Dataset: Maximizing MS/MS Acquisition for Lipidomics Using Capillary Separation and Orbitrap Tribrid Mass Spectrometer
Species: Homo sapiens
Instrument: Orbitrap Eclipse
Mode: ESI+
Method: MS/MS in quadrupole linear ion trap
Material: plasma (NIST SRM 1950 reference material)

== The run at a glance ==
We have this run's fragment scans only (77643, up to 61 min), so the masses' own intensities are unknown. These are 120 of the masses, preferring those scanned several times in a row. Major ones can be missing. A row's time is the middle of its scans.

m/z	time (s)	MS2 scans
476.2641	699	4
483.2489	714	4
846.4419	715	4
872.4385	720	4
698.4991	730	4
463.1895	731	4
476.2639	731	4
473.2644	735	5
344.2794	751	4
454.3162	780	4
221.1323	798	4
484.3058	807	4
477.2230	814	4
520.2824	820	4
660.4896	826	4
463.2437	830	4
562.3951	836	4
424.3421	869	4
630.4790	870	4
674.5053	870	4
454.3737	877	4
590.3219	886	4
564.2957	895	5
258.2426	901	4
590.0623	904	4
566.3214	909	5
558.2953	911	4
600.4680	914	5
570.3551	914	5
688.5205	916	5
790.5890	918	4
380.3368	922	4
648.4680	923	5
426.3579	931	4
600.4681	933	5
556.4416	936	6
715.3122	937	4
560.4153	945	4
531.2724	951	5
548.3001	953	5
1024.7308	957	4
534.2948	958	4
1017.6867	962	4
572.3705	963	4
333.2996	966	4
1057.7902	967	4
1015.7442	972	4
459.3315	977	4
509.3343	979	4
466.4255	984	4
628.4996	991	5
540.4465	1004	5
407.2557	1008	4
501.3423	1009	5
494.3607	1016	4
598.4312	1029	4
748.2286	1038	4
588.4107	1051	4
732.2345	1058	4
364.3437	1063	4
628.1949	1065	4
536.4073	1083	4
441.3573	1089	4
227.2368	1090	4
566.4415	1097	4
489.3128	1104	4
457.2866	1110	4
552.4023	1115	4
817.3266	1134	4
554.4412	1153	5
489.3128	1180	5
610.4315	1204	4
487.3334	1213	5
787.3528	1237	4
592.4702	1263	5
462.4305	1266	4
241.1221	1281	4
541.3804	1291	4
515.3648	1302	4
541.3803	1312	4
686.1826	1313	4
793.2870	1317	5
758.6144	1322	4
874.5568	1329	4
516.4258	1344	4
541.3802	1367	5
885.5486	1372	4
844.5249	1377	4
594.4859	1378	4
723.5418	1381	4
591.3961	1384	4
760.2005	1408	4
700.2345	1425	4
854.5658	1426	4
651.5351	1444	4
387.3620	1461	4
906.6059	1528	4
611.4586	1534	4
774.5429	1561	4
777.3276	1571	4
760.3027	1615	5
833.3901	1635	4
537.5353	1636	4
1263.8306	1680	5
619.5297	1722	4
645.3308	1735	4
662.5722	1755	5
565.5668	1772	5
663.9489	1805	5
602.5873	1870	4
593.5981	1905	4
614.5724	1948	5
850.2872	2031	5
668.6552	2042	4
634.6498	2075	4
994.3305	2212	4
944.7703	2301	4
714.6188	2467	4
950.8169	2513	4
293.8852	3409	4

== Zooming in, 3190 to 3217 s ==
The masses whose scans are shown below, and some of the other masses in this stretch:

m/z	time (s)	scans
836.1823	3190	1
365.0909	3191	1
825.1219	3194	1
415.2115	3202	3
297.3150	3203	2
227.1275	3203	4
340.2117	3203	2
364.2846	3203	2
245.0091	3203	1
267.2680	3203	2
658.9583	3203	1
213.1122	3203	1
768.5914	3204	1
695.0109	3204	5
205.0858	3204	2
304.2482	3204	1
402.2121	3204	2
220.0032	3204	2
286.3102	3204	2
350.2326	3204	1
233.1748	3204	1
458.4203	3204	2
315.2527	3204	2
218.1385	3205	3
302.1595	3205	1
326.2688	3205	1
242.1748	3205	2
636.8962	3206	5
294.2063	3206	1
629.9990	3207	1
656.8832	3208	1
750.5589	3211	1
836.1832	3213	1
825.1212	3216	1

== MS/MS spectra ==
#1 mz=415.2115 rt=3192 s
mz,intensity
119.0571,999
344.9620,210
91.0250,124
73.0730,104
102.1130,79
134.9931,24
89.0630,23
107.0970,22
Ion formula probably C24H31O6+. A better scan would help confirm this. Some main peaks are unassigned, so the spectrum may be mixed.

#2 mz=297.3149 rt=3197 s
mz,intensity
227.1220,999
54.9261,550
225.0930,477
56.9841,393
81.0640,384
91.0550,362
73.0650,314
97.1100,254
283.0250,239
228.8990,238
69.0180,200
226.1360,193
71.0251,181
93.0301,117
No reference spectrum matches. Formula: undetermined.

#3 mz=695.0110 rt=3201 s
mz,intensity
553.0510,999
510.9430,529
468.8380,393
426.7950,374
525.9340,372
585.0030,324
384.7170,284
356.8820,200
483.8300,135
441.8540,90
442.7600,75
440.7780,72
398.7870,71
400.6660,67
Likely inorganic or metal-containing ion. Confidence 0.65.

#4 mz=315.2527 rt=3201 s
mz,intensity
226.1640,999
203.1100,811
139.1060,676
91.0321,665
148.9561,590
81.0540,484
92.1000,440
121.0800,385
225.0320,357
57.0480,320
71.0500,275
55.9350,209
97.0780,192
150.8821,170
Ion formula probably C18H35O4+. A better scan would help confirm this. Some main peaks are unassigned, so the spectrum may be mixed.

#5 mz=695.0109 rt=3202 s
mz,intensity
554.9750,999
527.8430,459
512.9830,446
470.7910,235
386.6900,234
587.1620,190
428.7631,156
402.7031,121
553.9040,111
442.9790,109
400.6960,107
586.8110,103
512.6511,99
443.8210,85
Likely inorganic or metal-containing ion. Confidence 0.65.

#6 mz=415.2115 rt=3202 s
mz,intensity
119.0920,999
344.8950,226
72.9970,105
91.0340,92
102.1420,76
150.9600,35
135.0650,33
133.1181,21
Ion formula probably C24H31O6+. A better scan would help confirm this.

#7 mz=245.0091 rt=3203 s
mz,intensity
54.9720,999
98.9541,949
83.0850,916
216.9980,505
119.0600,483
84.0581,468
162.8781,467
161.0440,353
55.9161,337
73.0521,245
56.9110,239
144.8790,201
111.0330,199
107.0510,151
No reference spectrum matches. Formula: undetermined.

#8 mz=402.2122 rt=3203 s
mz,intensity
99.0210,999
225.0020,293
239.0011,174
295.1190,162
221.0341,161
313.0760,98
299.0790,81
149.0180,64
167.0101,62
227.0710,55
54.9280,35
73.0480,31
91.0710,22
Likely siloxane background ion. A better scan would help confirm this. Confidence 0.93.

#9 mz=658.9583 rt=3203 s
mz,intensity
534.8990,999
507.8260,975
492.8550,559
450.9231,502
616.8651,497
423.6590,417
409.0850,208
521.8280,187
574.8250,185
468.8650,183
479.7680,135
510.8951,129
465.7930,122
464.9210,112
Likely inorganic or metal-containing ion. Confidence 0.65.

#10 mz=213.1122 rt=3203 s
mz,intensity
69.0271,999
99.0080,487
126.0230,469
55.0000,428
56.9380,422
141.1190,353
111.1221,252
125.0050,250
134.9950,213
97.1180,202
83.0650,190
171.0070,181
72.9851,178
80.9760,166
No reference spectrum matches. Formula: undetermined.

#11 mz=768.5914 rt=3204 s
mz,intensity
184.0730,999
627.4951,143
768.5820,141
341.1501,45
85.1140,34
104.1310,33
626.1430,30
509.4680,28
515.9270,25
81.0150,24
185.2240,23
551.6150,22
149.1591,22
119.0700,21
ether phosphatidylcholine; PC O-36:4; C44H82NO7P; [M+H]+.
Fragment ions:
- m/z 184.0730 C5H15NO4P+
- m/z 341.1501 C17H26O5P+
- m/z 768.5820 precursor

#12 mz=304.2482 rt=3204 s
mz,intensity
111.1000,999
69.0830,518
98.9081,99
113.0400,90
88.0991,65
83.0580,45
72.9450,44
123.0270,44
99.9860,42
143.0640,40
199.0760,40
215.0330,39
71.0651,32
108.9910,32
Ion formula probably C16H34NO4+. Some main peaks are unassigned, so the spectrum may be mixed.

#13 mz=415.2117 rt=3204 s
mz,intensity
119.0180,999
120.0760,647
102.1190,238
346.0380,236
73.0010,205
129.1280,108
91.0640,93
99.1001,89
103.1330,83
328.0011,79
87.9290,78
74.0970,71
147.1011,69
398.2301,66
Ion formula probably C24H31O6+. A better scan would help confirm this. Some main peaks are unassigned, so the spectrum may be mixed.

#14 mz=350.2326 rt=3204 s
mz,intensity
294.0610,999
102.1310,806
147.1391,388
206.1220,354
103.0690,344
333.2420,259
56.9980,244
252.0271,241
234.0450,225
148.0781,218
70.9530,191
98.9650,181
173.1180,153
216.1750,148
Ion formula probably C20H32NO4+. Some main peaks are unassigned, so the spectrum may be mixed.

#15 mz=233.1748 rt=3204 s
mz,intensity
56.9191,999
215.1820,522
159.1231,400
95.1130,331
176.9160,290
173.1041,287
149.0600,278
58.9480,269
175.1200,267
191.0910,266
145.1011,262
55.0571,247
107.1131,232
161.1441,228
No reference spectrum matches. Formula: undetermined.

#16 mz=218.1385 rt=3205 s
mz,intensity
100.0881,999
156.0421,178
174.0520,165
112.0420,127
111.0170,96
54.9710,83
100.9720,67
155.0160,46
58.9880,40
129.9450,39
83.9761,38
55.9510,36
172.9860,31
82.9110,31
The ion is C10H20NO4+. Confidence 0.95.

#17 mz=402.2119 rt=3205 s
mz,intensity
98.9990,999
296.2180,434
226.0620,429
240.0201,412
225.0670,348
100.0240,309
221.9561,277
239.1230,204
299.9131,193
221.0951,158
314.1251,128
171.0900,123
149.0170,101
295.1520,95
Likely siloxane background ion. A better scan would help confirm this. Confidence 0.93.

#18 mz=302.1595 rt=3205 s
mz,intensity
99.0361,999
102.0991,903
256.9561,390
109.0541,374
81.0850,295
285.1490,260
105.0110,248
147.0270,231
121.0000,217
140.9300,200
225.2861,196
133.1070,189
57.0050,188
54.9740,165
Ion formula probably C14H24NO6+. A better scan would help confirm this. Some main peaks are unassigned, so the spectrum may be mixed.

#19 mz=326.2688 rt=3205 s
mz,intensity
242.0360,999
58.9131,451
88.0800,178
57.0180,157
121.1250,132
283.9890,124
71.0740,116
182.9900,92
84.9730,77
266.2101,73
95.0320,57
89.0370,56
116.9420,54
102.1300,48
Ion formula probably C19H36NO3+. Some main peaks are unassigned, so the spectrum may be mixed.

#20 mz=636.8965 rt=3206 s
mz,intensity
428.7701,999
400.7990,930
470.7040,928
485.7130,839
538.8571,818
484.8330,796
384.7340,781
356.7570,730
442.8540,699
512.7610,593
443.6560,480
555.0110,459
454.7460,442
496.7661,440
Likely inorganic or metal-containing ion. Confidence 0.65.

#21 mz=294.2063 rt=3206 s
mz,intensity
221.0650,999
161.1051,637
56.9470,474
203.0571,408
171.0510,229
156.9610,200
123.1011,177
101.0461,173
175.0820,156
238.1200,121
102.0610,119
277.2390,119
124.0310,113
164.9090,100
Ion formula probably C17H28NO3+. Some main peaks are unassigned, so the spectrum may be mixed.

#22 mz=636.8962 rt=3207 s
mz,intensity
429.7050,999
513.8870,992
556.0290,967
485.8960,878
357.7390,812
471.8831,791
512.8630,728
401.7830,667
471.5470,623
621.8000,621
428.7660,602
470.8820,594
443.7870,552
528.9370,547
Likely inorganic or metal-containing ion. Confidence 0.65.

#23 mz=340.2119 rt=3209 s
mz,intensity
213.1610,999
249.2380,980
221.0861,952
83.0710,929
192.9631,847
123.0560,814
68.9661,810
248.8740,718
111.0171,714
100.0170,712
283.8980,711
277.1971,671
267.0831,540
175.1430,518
Ion formula probably C18H30NO5+.

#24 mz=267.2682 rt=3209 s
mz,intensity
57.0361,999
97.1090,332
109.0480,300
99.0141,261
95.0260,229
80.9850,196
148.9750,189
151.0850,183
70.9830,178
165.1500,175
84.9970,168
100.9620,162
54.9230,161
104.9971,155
Ion formula probably C18H35O+. Some main peaks are unassigned, so the spectrum may be mixed.

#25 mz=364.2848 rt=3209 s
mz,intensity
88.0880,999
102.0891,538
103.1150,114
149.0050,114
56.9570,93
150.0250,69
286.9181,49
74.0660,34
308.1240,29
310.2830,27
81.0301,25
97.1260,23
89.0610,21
Ion formula probably C22H38NO3+. Confidence 0.59.

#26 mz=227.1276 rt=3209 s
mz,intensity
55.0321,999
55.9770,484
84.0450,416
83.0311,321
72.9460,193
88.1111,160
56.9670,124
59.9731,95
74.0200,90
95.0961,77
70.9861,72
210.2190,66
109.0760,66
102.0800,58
The ion is C12H19O4+. A better scan would help confirm this. Some main peaks are unassigned, so the spectrum may be mixed.

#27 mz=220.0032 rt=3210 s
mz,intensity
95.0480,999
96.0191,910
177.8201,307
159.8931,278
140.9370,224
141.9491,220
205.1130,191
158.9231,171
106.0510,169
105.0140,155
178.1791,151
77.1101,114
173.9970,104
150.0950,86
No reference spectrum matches. Formula: undetermined. Losses from the precursor: CH2O2 to 173.9970.

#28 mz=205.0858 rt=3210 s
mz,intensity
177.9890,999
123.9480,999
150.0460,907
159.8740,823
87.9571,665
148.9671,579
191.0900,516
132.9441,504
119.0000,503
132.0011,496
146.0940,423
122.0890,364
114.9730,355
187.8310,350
Ion formula probably C12H13O3+. Some main peaks are unassigned, so the spectrum may be mixed.

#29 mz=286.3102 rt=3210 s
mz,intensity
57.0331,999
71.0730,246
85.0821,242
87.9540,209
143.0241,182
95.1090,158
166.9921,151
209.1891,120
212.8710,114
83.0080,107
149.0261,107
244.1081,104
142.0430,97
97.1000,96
Ion formula probably C18H40NO+.

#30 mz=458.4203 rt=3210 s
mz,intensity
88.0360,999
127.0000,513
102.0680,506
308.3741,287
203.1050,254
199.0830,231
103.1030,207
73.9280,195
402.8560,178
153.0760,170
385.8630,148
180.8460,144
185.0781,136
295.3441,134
Ion formula probably C27H56NO4+. Some main peaks are unassigned, so the spectrum may be mixed.

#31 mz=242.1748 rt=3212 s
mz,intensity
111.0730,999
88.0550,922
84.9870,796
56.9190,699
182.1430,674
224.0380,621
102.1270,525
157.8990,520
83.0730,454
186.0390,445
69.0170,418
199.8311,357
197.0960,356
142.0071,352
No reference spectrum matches. Formula: undetermined.

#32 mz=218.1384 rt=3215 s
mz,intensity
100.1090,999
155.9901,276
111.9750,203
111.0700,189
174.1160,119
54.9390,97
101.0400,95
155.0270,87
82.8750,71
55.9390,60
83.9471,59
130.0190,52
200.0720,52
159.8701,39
Ion formula probably C10H20NO4+. Some main peaks are unassigned, so the spectrum may be mixed.

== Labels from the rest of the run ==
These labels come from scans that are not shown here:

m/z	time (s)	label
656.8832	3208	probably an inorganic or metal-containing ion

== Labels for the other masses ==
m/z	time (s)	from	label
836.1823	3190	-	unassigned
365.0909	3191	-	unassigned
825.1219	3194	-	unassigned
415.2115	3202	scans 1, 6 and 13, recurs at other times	tentatively C24H31O6+ (the spectrum may be mixed) (perhaps background, or a peak's tail)
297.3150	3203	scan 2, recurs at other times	unassigned (perhaps background, or a peak's tail)
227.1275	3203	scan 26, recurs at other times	probably C12H19O4+ (the spectrum may be mixed) (perhaps background, or a peak's tail)
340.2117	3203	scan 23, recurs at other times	tentatively C18H30NO5+ (perhaps background, or a peak's tail)
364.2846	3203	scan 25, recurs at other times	tentatively C22H38NO3+ (perhaps background, or a peak's tail)
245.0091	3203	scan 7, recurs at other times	unassigned (perhaps background, or a peak's tail)
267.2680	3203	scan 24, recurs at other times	tentatively C18H35O+ (the spectrum may be mixed) (perhaps background, or a peak's tail)
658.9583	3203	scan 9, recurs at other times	probably an inorganic or metal-containing ion (perhaps background, or a peak's tail)
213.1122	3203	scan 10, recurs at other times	unassigned (perhaps background, or a peak's tail)
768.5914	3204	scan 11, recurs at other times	PC O-36:4, C44H82NO7P [M+H]+ (perhaps background, or a peak's tail)
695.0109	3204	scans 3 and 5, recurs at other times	probably an inorganic or metal-containing ion (perhaps background, or a peak's tail)
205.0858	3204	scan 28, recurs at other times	tentatively C12H13O3+ (the spectrum may be mixed) (perhaps background, or a peak's tail)
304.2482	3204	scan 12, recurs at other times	tentatively C16H34NO4+ (the spectrum may be mixed) (perhaps background, or a peak's tail)
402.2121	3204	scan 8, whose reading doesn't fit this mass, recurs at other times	unassigned (perhaps background, or a peak's tail)
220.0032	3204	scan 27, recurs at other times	unassigned (perhaps background, or a peak's tail)
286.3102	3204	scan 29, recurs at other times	tentatively C18H40NO+ (perhaps background, or a peak's tail)
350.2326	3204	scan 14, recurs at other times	tentatively C20H32NO4+ (the spectrum may be mixed) (perhaps background, or a peak's tail)
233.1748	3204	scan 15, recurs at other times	unassigned (perhaps background, or a peak's tail)
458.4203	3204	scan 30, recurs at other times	tentatively C27H56NO4+ (the spectrum may be mixed) (perhaps background, or a peak's tail)
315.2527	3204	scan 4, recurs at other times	tentatively C18H35O4+ (the spectrum may be mixed) (perhaps background, or a peak's tail)
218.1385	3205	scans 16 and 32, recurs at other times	C10H20NO4+ (perhaps background, or a peak's tail)
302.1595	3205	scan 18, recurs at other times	tentatively C14H24NO6+ (the spectrum may be mixed) (perhaps background, or a peak's tail)
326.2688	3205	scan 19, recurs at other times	tentatively C19H36NO3+ (the spectrum may be mixed) (perhaps background, or a peak's tail)
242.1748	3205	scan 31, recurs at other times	unassigned (perhaps background, or a peak's tail)
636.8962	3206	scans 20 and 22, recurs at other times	probably an inorganic or metal-containing ion (perhaps background, or a peak's tail)
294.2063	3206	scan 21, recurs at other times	tentatively C17H28NO3+ (the spectrum may be mixed) (perhaps background, or a peak's tail)
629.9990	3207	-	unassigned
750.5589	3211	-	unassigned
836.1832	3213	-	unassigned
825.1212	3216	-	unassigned